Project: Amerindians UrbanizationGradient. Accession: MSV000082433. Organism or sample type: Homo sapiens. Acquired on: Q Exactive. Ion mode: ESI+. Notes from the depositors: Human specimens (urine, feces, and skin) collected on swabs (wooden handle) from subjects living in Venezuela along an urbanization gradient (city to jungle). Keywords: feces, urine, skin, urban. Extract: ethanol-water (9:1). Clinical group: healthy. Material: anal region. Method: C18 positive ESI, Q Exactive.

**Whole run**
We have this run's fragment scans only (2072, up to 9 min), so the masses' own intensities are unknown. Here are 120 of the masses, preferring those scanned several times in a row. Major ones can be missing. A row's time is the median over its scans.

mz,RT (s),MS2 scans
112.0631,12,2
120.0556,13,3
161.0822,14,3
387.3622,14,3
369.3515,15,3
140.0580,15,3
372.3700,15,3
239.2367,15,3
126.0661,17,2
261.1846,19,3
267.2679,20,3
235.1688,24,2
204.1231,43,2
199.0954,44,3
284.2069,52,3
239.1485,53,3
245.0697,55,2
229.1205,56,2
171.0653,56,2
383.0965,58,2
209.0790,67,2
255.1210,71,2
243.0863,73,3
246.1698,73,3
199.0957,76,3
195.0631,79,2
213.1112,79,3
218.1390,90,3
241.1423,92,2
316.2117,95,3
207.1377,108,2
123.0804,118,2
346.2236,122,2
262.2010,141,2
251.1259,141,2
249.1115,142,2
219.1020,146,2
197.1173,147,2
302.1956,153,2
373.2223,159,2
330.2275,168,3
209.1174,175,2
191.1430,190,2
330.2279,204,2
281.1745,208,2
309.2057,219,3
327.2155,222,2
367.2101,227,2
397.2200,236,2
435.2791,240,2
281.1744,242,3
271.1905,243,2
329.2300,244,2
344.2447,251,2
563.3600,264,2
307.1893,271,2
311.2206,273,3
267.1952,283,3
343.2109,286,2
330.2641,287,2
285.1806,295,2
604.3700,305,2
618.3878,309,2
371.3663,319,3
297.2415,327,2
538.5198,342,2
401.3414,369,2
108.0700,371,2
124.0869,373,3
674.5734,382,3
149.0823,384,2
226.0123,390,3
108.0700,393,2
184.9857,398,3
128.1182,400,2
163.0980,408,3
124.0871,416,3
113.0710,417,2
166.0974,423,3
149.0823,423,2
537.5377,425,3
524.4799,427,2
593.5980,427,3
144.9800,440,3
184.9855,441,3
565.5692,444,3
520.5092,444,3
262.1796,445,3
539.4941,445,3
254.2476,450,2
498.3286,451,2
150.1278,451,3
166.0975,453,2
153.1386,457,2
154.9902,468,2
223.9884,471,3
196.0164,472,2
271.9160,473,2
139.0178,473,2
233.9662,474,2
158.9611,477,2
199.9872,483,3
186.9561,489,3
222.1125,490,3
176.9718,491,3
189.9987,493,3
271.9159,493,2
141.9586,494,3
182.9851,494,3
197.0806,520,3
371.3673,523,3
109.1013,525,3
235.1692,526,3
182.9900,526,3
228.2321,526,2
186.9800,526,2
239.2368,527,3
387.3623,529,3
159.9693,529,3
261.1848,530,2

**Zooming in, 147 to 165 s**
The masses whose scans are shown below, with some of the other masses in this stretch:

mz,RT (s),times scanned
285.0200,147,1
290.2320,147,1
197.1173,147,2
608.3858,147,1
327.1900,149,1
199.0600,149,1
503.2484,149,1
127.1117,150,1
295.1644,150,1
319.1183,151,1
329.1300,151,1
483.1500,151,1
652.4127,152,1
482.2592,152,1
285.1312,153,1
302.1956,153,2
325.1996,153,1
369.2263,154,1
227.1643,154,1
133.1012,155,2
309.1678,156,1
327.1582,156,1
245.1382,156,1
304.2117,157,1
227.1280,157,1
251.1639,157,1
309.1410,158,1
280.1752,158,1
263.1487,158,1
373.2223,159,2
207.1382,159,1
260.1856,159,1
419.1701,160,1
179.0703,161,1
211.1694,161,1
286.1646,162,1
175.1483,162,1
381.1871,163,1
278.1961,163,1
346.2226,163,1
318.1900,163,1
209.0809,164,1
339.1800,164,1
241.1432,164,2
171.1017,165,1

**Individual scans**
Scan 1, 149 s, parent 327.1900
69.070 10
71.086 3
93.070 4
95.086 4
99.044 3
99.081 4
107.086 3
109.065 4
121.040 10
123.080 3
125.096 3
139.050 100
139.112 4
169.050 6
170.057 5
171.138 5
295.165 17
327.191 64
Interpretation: Precursor loses CH4O to 295.165. Low-mass fragments fit 139.050 C6H7N2O2+, 69.070 C5H9+. Candidate ion formulas, none certain: C16H27N2O5+ 0.16.

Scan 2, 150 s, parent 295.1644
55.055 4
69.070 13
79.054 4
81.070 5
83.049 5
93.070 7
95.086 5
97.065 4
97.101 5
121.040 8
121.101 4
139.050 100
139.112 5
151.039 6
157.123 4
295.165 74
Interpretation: C15H23N2O4+; most likely C15H22N2O4 as [M+H]+. No structure assigned. A better scan would help confirm this.
Peak formulas, by exact mass:
  295.165: precursor
  151.039: C8H7O3+ (C7H16N2O lost)
  139.112: C9H15O+ (C6H8N2O3 lost)
  139.050: C6H7N2O2+ (C9H16O2 lost)
  121.040: C6H5N2O+ (C9H18O3 lost)
  97.101: C7H13+ (C8H10N2O4 lost)
  97.065: C6H9O+ (C9H14N2O3 lost)
  95.086: C7H11+
  93.070: C7H9+
  83.049: C5H7O+
  81.070: C6H9+
  69.070: C5H9+
  55.055: C4H7+
Chance of each structure for C15H22N2O4 [M+H]+:
  CCOC(=O)C(Cc1ccccc1)NC(=O)C(N)C(C)O, p=0.16
  CCOC(=O)C(Cc1ccccc1)NC(=O)C(N)COC, p=0.04
  other, p=0.80

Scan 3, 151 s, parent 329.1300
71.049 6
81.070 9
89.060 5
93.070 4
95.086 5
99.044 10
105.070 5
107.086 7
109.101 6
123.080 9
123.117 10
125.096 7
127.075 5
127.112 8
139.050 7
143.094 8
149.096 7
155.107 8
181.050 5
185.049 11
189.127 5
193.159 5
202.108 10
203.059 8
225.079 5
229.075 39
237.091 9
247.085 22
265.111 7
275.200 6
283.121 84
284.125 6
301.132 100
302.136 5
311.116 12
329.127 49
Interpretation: Low-mass fragments fit 139.050 C6H7N2O2+, 127.112 C8H15O+, 123.117 C9H15+, 109.101 C8H13+, 107.086 C8H11+, 99.044 C5H7O2+, 95.086 C7H11+, 81.070 C6H9+, 71.049 C4H7O+.

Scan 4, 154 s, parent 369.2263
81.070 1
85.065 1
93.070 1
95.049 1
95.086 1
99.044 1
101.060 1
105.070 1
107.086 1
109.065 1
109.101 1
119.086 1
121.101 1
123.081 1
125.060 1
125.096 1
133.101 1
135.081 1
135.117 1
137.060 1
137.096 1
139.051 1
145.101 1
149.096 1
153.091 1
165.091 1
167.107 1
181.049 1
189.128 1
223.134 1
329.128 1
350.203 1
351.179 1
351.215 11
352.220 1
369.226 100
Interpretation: Ion formula probably C20H33O6+.
Peak formulas, by exact mass:
  369.226: precursor
  351.215: C20H31O5+ (H2O lost)
  223.134: C13H19O3+ (C7H14O3 lost)
  189.128: C13H17O+ (C7H16O5 lost)
  181.049: C9H9O4+ (C11H24O2 lost)
  167.107: C10H15O2+
  165.091: C10H13O2+
  153.091: C9H13O2+
  149.096: C10H13O+
  145.101: C11H13+
  137.096: C9H13O+
  137.060: C8H9O2+
  135.117: C10H15+
  135.081: C9H11O+
  125.060: C7H9O2+
  119.086: C9H11+
  109.101: C8H13+
  109.065: C7H9O+
  107.086: C8H11+
  105.070: C8H9+
  101.060: C5H9O2+
  99.044: C5H7O2+
  95.086: C7H11+
  95.049: C6H7O+
  93.070: C7H9+
  85.065: C5H9O+
  81.070: C6H9+

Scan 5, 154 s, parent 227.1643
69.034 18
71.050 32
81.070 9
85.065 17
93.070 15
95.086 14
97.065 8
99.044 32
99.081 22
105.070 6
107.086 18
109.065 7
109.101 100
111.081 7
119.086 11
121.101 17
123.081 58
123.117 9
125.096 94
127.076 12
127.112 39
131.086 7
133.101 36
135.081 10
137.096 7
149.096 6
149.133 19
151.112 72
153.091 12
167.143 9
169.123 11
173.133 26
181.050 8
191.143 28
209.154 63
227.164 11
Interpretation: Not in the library, but it fragments like 7-methylidene-10-oxo-4-propan-2-ylundec-5-enoic acid (C=C(C=CC(CCC(=O)O)C(C)C)CCC(C)=O) offset by -26.0157 = -C2H2. 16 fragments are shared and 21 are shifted. So [M+H]+ of C13H22O3. The scaffold is a hypothesis.
Peak formulas, by exact mass:
  227.164: precursor
  209.154: C13H21O2+ (H2O lost)
  191.143: C13H19O+ (2 H2O lost)
  173.133: C13H17+ (3 H2O lost)
  169.123: C10H17O2+ (C3H6O lost)
  167.143: C11H19O+ (C2H4O2 lost)
  153.091: C9H13O2+ (C4H10O lost)
  151.112: C10H15O+ (C3H8O2 lost)
  149.133: C11H17+ (C2H6O3 lost)
  149.096: C10H13O+
  137.096: C9H13O+ (C4H10O2 lost)
  131.086: C10H11+
  127.112: C8H15O+ (C5H8O2 lost)
  127.076: C7H11O2+ (C6H12O lost)
  123.117: C9H15+ (C4H8O3 lost)
  119.086: C9H11+
  111.081: C7H11O+ (C6H12O2 lost)
  109.101: C8H13+ (C5H10O3 lost)
  109.065: C7H9O+ (C6H14O2 lost)
  107.086: C8H11+ (C5H12O3 lost)
  105.070: C8H9+
  99.044: C5H7O2+ (C8H16O lost)
  97.065: C6H9O+ (C7H14O2 lost)
  95.086: C7H11+ (C6H12O3 lost)
  93.070: C7H9+ (C6H14O3 lost)
  85.065: C5H9O+ (C8H14O2 lost)
  81.070: C6H9+ (C7H14O3 lost)
  71.050: C4H7O+ (C9H16O2 lost)

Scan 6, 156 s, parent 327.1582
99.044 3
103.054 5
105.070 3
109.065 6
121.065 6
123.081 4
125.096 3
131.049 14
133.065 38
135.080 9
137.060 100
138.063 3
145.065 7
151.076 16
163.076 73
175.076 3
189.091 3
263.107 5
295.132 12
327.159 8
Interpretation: Ion formula C20H23O4+; adduct and structure open.
Peak formulas, by exact mass:
  327.159: precursor
  295.132: C19H19O3+ (CH4O lost)
  263.107: C18H15O2+
  163.076: C10H11O2+ (C10H12O2 lost)
  151.076: C9H11O2+ (C11H12O2 lost)
  145.065: C10H9O+ (C10H14O3 lost)
  137.060: C8H9O2+ (C12H14O2 lost)
  135.080: C9H11O+ (C11H12O3 lost)
  133.065: C9H9O+ (C11H14O3 lost)
  131.049: C9H7O+ (C11H16O3 lost)
  121.065: C8H9O+
  109.065: C7H9O+
  103.054: C8H7+

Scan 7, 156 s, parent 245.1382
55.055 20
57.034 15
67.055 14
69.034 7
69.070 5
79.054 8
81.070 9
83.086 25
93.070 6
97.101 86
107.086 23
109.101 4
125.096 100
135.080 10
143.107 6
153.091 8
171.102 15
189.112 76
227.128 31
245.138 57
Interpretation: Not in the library, but it fragments like Diethyl 2-methyl-3-oxosuccinate (CCOC(=O)C(=O)C(C)C(=O)OCC) offset by +42.0470 = +C3H6. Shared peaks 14, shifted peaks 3. Formula C12H20O5, [M+H]+. Treat the relationship as a lead only.
Peak formulas, by exact mass:
  245.138: precursor
  189.112: C9H17O4+ (C3H4O lost)
  171.102: C9H15O3+ (C3H6O2 lost)
  153.091: C9H13O2+ (C3H8O3 lost)
  135.080: C9H11O+
  109.101: C8H13+ (C4H8O5 lost)
  107.086: C8H11+ (C4H10O5 lost)
  97.101: C7H13+ (C5H8O5 lost)
  93.070: C7H9+ (C5H12O5 lost)
  83.086: C6H11+ (C6H10O5 lost)
  81.070: C6H9+ (C6H12O5 lost)
  79.054: C6H7+ (C6H14O5 lost)
  69.070: C5H9+ (C7H12O5 lost)
  69.034: C4H5O+ (C8H16O4 lost)
  67.055: C5H7+ (C7H14O5 lost)
  57.034: C3H5O+ (C9H16O4 lost)
  55.055: C4H7+ (C8H14O5 lost)

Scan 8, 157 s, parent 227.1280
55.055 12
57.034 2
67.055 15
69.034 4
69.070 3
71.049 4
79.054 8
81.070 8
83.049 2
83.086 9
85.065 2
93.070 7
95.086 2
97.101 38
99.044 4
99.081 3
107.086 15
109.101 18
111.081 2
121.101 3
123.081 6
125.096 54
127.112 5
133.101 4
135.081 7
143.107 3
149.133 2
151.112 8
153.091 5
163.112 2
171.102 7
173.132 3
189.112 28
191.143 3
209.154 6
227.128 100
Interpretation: Appears at about the same time as scan 7, and the two masses fit one molecule, C12H20O5, as [M+H]+ there and [M+H-H2O]+ here. That would make the ion C12H19O4+.
Peak formulas, by exact mass:
  227.128: precursor
  189.112: C9H17O4+ (C3H2 lost)
  171.102: C9H15O3+ (C3H4O lost)
  163.112: C11H15O+ (CH2O2 + H2O lost)
  153.091: C9H13O2+ (C3H6O2 lost)
  151.112: C10H15O+ (C2H4O3 lost)
  149.133: C11H17+ (CH2O4 lost)
  143.107: C8H15O2+ (C4H4O2 lost)
  135.081: C9H11O+ (C3H8O3 lost)
  127.112: C8H15O+ (C4H4O3 lost)
  111.081: C7H11O+ (C5H8O3 lost)
  109.101: C8H13+ (C4H6O4 lost)
  107.086: C8H11+ (C4H8O4 lost)
  99.081: C6H11O+ (C6H8O3 lost)
  99.044: C5H7O2+ (C7H12O2 lost)
  97.101: C7H13+ (C5H6O4 lost)
  95.086: C7H11+ (C5H8O4 lost)
  93.070: C7H9+ (C5H10O4 lost)
  85.065: C5H9O+ (C7H10O3 lost)
  83.086: C6H11+ (C6H8O4 lost)
  81.070: C6H9+ (C6H10O4 lost)
  79.054: C6H7+ (C6H12O4 lost)
  71.049: C4H7O+ (C8H12O3 lost)
  69.070: C5H9+ (C7H10O4 lost)
  69.034: C4H5O+ (C8H14O3 lost)
  67.055: C5H7+ (C7H12O4 lost)
  55.055: C4H7+ (C8H12O4 lost)

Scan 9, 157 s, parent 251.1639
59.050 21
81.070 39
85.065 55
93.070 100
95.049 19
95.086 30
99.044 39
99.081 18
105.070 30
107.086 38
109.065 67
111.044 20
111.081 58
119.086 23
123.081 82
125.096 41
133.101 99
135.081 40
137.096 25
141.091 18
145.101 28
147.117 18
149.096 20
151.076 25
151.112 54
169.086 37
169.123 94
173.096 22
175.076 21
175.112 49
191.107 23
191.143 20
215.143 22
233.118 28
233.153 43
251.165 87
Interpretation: Ion formula C15H23O3+; adduct and structure open.
Peak formulas, by exact mass:
  251.165: precursor
  233.153: C15H21O2+ (H2O lost)
  215.143: C15H19O+ (2 H2O lost)
  191.143: C13H19O+ (C2H4O2 lost)
  191.107: C12H15O2+ (C3H8O lost)
  175.112: C12H15O+ (C3H8O2 lost)
  173.096: C12H13O+
  169.123: C10H17O2+ (C5H6O lost)
  169.086: C9H13O3+ (C6H10 lost)
  151.112: C10H15O+ (C5H8O2 lost)
  151.076: C9H11O2+ (C6H12O lost)
  149.096: C10H13O+ (C5H10O2 lost)
  147.117: C11H15+ (C4H8O3 lost)
  145.101: C11H13+ (C4H10O3 lost)
  141.091: C8H13O2+ (C7H10O lost)
  137.096: C9H13O+ (C6H10O2 lost)
  135.081: C9H11O+ (C6H12O2 lost)
  119.086: C9H11+ (C6H12O3 lost)
  111.081: C7H11O+ (C8H12O2 lost)
  111.044: C6H7O2+ (C9H16O lost)
  109.065: C7H9O+ (C8H14O2 lost)
  107.086: C8H11+ (C7H12O3 lost)
  105.070: C8H9+ (C7H14O3 lost)
  99.081: C6H11O+ (C9H12O2 lost)
  99.044: C5H7O2+ (C10H16O lost)
  95.086: C7H11+ (C8H12O3 lost)
  95.049: C6H7O+ (C9H16O2 lost)
  93.070: C7H9+ (C8H14O3 lost)
  85.065: C5H9O+ (C10H14O2 lost)
  81.070: C6H9+ (C9H14O3 lost)
  59.050: C3H7O+ (C12H16O2 lost)

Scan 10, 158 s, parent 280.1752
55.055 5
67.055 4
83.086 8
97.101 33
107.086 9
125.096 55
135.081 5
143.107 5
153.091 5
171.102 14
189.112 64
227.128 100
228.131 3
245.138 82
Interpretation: C12H26NO6+; most likely C12H22O6 as [M+NH4]+. No structure assigned.
Peak formulas, by exact mass:
  245.138: C12H21O5+ (H2O + NH3 lost)
  227.128: C12H19O4+ (2 H2O + NH3 lost)
  189.112: C9H17O4+ (C3H9NO2 lost)
  171.102: C9H15O3+
  153.091: C9H13O2+
  143.107: C8H15O2+ (C4H11NO4 lost)
  135.081: C9H11O+
  107.086: C8H11+
  97.101: C7H13+ (C5H13NO6 lost)
  83.086: C6H11+ (C6H15NO6 lost)
  67.055: C5H7+
  55.055: C4H7+

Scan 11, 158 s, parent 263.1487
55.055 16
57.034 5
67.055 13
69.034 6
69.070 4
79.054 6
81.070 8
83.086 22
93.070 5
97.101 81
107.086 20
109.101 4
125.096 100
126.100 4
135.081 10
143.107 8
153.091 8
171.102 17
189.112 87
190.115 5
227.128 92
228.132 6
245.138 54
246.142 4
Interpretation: Comes out with scan 10, and the two masses fit one molecule, C12H22O6, as [M+NH4]+ there and [M+H]+ here. Probably MG 9:1;O2, C12H22O6, as [M+H]+.
Peak formulas, by exact mass:
  245.138: C12H21O5+ (H2O lost)
  227.128: C12H19O4+ (2 H2O lost)
  189.112: C9H17O4+ (C3H6O2 lost)
  171.102: C9H15O3+ (C3H8O3 lost)
  153.091: C9H13O2+
  143.107: C8H15O2+ (C4H8O4 lost)
  135.081: C9H11O+
  107.086: C8H11+
  97.101: C7H13+ (C5H10O6 lost)
  93.070: C7H9+
  83.086: C6H11+ (C6H12O6 lost)
  81.070: C6H9+ (C6H14O6 lost)
  79.054: C6H7+
  69.034: C4H5O+ (C8H18O5 lost)
  67.055: C5H7+ (C7H16O6 lost)
  57.034: C3H5O+
  55.055: C4H7+

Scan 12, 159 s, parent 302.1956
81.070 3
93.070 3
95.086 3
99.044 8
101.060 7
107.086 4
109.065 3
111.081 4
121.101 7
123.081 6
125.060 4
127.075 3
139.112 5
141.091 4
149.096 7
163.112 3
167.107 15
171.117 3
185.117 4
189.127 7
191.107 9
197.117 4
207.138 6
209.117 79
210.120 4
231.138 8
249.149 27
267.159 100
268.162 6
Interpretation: Ion formula C15H28NO5+; adduct and structure open.
Peak formulas, by exact mass:
  267.159: C15H23O4+ (H2O + NH3 lost)
  249.149: C15H21O3+ (2 H2O + NH3 lost)
  231.138: C15H19O2+
  209.117: C12H17O3+
  207.138: C13H19O2+
  197.117: C11H17O3+ (C4H11NO2 lost)
  191.107: C12H15O2+
  189.127: C13H17O+
  185.117: C10H17O3+ (C5H11NO2 lost)
  167.107: C10H15O2+ (C5H13NO3 lost)
  149.096: C10H13O+
  139.112: C9H15O+ (C6H13NO4 lost)
  125.060: C7H9O2+ (C8H19NO3 lost)
  107.086: C8H11+ (C7H17NO5 lost)
  101.060: C5H9O2+
  99.044: C5H7O2+

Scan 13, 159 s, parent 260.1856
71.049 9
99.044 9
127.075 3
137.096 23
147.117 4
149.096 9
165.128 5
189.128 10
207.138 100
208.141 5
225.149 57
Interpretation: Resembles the [M+NH4]+ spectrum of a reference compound (CC(C)(O)C1CC=C(CCO)C(O)C1, m/z 218.1751); the precursor differs by +C2H2O. (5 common, 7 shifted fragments) Likely C13H22O4, observed as [M+NH4]+. The link is tentative.
Peak formulas, by exact mass:
  225.149: C13H21O3+ (H2O + NH3 lost)
  207.138: C13H19O2+ (2 H2O + NH3 lost)
  189.128: C13H17O+
  165.128: C11H17O+
  149.096: C10H13O+
  147.117: C11H15+
  137.096: C9H13O+

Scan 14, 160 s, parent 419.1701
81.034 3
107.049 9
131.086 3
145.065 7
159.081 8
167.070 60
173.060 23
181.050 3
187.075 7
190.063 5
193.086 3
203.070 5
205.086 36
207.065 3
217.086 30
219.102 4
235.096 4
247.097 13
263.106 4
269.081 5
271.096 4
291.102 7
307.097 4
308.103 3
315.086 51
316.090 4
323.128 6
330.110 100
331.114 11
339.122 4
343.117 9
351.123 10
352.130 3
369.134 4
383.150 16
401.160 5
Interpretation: Tentative: syringaresinol (C22H26O8, [M+H]+), COc1cc(C2OCC3C(c4cc(OC)c(O)c(OC)c4)OCC23)cc(OC)c1O, or a close isomer.
Peak formulas, by exact mass:
  351.123: C21H19O5+
  343.117: C19H19O6+ (C3H8O2 lost)
  339.122: C20H19O5+
  330.110: C18H18O6+•
  315.086: C17H15O6+ (C5H12O2 lost)
  291.102: C19H15O3+
  247.097: C14H15O4+ (C8H12O4 lost)
  235.096: C13H15O4+ (C9H12O4 lost)
  219.102: C13H15O3+
  217.086: C13H13O3+
  205.086: C12H13O3+
  203.070: C12H11O3+
  187.075: C12H11O2+
  181.050: C9H9O4+
  173.060: C11H9O2+
  167.070: C9H11O3+
  145.065: C10H9O+
  107.049: C7H7O+
  81.034: C5H5O+

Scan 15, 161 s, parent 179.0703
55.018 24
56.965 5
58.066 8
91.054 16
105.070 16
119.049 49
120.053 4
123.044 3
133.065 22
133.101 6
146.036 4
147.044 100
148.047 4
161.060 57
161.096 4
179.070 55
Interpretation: Level 2: Coniferyl aldehyde | C10H10O3 | [M+H]+ | COc1cc(C=CC=O)ccc1O Isomers are not excluded.
Peak formulas, by exact mass:
  179.070: precursor
  161.060: C10H9O2+ (H2O lost)
  147.044: C9H7O2+ coumaroyl acylium
  133.065: C9H9O+ (CH2O2 lost)
  123.044: C7H7O2+ (piece *c1ccc(O)c(OC)c1)
  119.049: C8H7O+ (C2H4O2 lost)
  105.070: C8H9+ (C2H2O3 lost)
  91.054: C7H7+ benzyl/tropylium
  55.018: C3H3O+ (C7H8O2 lost)

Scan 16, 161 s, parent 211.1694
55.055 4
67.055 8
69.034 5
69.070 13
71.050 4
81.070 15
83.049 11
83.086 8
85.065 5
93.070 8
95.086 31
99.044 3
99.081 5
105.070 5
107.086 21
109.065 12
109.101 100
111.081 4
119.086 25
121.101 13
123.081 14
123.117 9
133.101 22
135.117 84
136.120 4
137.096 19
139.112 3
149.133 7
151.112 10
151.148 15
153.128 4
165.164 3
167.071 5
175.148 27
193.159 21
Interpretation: Ion formula C13H23O2+; adduct and structure open.
Peak formulas, by exact mass:
  193.159: C13H21O+ (H2O lost)
  175.148: C13H19+ (2 H2O lost)
  151.148: C11H19+ (C2H4O2 lost)
  151.112: C10H15O+ (C3H8O lost)
  149.133: C11H17+ (C2H6O2 lost)
  137.096: C9H13O+ (C4H10O lost)
  135.117: C10H15+ (C3H8O2 lost)
  123.117: C9H15+ (C4H8O2 lost)
  111.081: C7H11O+ (C6H12O lost)
  109.101: C8H13+ (C5H10O2 lost)
  109.065: C7H9O+ (C6H14O lost)
  107.086: C8H11+ (C5H12O2 lost)
  105.070: C8H9+
  99.081: C6H11O+ (C7H12O lost)
  95.086: C7H11+ (C6H12O2 lost)
  93.070: C7H9+ (C6H14O2 lost)
  85.065: C5H9O+ (C8H14O lost)
  83.086: C6H11+ (C7H12O2 lost)
  83.049: C5H7O+ (C8H16O lost)
  81.070: C6H9+ (C7H14O2 lost)
  69.070: C5H9+ (C8H14O2 lost)
  69.034: C4H5O+ (C9H18O lost)
  67.055: C5H7+ (C8H16O2 lost)
  55.055: C4H7+ (C9H16O2 lost)

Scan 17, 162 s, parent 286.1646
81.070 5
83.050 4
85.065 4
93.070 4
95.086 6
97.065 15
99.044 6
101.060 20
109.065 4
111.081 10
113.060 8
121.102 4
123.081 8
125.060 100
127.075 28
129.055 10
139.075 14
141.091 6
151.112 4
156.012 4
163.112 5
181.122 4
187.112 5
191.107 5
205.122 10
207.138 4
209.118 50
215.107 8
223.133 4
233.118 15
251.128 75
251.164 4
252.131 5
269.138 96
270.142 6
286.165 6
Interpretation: C14H24NO5+; most likely C14H20O5 as [M+NH4]+. No structure assigned.
Peak formulas, by exact mass:
  286.165: precursor
  269.138: C14H21O5+ (NH3 lost)
  251.128: C14H19O4+ (H2O + NH3 lost)
  233.118: C14H17O3+ (2 H2O + NH3 lost)
  223.133: C13H19O3+ (CH5NO2 lost)
  215.107: C14H15O2+
  209.118: C12H17O3+ (C2H7NO2 lost)
  207.138: C13H19O2+ (CH5NO3 lost)
  205.122: C13H17O2+
  191.107: C12H15O2+
  187.112: C13H15O+
  181.122: C11H17O2+ (C3H7NO3 lost)
  163.112: C11H15O+ (C3H9NO4 lost)
  141.091: C8H13O2+ (C6H11NO3 lost)
  139.075: C8H11O2+ (C6H13NO3 lost)
  129.055: C6H9O3+ (C8H15NO2 lost)
  127.075: C7H11O2+ (C7H13NO3 lost)
  125.060: C7H9O2+ (C7H15NO3 lost)
  113.060: C6H9O2+ (C8H15NO3 lost)
  111.081: C7H11O+ (C7H13NO4 lost)
  109.065: C7H9O+ (C7H15NO4 lost)
  101.060: C5H9O2+ (C9H15NO3 lost)
  99.044: C5H7O2+ (C9H17NO3 lost)
  97.065: C6H9O+ (C8H15NO4 lost)
  95.086: C7H11+ (C7H13NO5 lost)
  81.070: C6H9+
Chance of each structure for C14H20O5 [M+NH4]+:
  CC1(C2CCC(C3(C)CCC(=O)O3)O2)CCC(=O)O1, p=0.47
  other, p=0.53

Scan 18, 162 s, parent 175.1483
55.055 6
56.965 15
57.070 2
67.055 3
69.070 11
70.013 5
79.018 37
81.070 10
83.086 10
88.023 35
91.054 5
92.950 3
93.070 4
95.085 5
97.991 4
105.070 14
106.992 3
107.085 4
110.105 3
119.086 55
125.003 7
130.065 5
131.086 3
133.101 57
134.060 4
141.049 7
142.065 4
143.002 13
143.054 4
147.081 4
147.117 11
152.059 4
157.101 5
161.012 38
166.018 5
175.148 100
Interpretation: Ion formula C13H19+; adduct and structure open.
Peak formulas, by exact mass:
  175.148: precursor
  147.117: C11H15+ (C2H4 lost)
  131.086: C10H11+ (C3H8 lost)
  119.086: C9H11+ (C4H8 lost)
  107.085: C8H11+ (C5H8 lost)
  105.070: C8H9+ (C5H10 lost)
  95.085: C7H11+ (C6H8 lost)
  93.070: C7H9+ (C6H10 lost)
  91.054: C7H7+ (C6H12 lost)
  83.086: C6H11+ (C7H8 lost)
  81.070: C6H9+ (C7H10 lost)
  69.070: C5H9+ (C8H10 lost)
  67.055: C5H7+ (C8H12 lost)
  57.070: C4H9+ (C9H10 lost)
  55.055: C4H7+ (C9H12 lost)

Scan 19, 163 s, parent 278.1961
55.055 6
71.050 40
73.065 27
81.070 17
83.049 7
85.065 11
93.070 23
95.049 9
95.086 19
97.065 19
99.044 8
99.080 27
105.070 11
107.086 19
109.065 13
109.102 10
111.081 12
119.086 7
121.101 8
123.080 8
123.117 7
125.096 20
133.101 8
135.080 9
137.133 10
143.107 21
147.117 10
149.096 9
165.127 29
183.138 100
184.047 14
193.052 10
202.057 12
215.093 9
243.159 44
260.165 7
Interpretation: C13H28NO5+; most likely C13H24O5 as [M+NH4]+. No structure assigned.
Peak formulas, by exact mass:
  243.159: C13H23O4+ (H2O + NH3 lost)
  183.138: C11H19O2+
  165.127: C11H17O+
  149.096: C10H13O+
  147.117: C11H15+
  143.107: C8H15O2+ (C5H13NO3 lost)
  137.133: C10H17+
  135.080: C9H11O+
  123.117: C9H15+
  119.086: C9H11+
  111.081: C7H11O+
  109.102: C8H13+
  109.065: C7H9O+
  107.086: C8H11+
  105.070: C8H9+
  99.080: C6H11O+ (C7H17NO4 lost)
  99.044: C5H7O2+
  97.065: C6H9O+
  95.086: C7H11+
  95.049: C6H7O+
  93.070: C7H9+
  85.065: C5H9O+ (C8H19NO4 lost)
  83.049: C5H7O+
  81.070: C6H9+
  73.065: C4H9O+
  71.050: C4H7O+
  55.055: C4H7+

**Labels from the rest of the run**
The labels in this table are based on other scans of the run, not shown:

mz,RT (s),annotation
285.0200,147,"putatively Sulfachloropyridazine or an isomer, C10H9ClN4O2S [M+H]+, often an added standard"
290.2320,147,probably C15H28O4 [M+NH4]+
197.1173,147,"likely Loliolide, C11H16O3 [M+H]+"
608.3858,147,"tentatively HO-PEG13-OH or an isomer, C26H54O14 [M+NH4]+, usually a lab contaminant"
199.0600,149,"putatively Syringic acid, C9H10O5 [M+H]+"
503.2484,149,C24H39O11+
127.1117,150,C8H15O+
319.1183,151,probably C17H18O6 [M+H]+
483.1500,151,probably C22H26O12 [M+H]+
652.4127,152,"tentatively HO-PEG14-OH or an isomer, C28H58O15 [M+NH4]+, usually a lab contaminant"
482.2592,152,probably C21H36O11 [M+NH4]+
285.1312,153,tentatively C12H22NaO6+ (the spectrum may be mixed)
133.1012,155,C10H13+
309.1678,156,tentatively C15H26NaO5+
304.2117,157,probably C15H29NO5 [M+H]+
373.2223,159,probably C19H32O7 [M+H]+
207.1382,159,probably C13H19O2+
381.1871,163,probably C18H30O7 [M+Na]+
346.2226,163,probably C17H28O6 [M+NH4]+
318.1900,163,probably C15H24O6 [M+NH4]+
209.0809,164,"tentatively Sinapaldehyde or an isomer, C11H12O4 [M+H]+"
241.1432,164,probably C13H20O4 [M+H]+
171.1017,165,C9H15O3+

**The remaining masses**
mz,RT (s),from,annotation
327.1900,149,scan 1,not assigned
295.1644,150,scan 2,probably C15H22N2O4 [M+H]+
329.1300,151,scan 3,not assigned
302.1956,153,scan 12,C15H28NO5+
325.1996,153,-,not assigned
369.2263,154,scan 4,tentatively C20H33O6+
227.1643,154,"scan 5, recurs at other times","probably C13H22O3 [M+H]+ (perhaps background, or a peak's tail)"
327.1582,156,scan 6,C20H23O4+
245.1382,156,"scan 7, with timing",probably [M+H-H2O]+ of the molecule that gives 263.1487 (likely MG 9:1;O2)
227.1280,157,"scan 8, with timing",probably [M+H-2H2O]+ of the molecule that gives 263.1487 (likely MG 9:1;O2)
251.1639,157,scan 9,C15H23O3+
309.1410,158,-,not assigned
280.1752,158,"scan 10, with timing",probably [M+NH4]+ of the molecule that gives 263.1487 (likely MG 9:1;O2)
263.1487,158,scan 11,"likely MG 9:1;O2, C12H22O6 [M+H]+"
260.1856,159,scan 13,probably C13H22O4 [M+NH4]+
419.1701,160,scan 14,"tentatively syringaresinol or an isomer, C22H26O8 [M+H]+"
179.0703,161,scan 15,"putatively Coniferyl aldehyde, C10H10O3 [M+H]+"
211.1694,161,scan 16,C13H23O2+
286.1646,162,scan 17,probably C14H20O5 [M+NH4]+
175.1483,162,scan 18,C13H19+
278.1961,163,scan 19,probably C13H24O5 [M+NH4]+
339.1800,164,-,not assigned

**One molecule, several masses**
- At 158 s, 4 masses probably come from one molecule, likely MG 9:1;O2 (C12H22O6): 263.1487 [M+H]+, 280.1752 [M+NH4]+, 245.1382 [M+H-H2O]+ and 227.1280 [M+H-2H2O]+.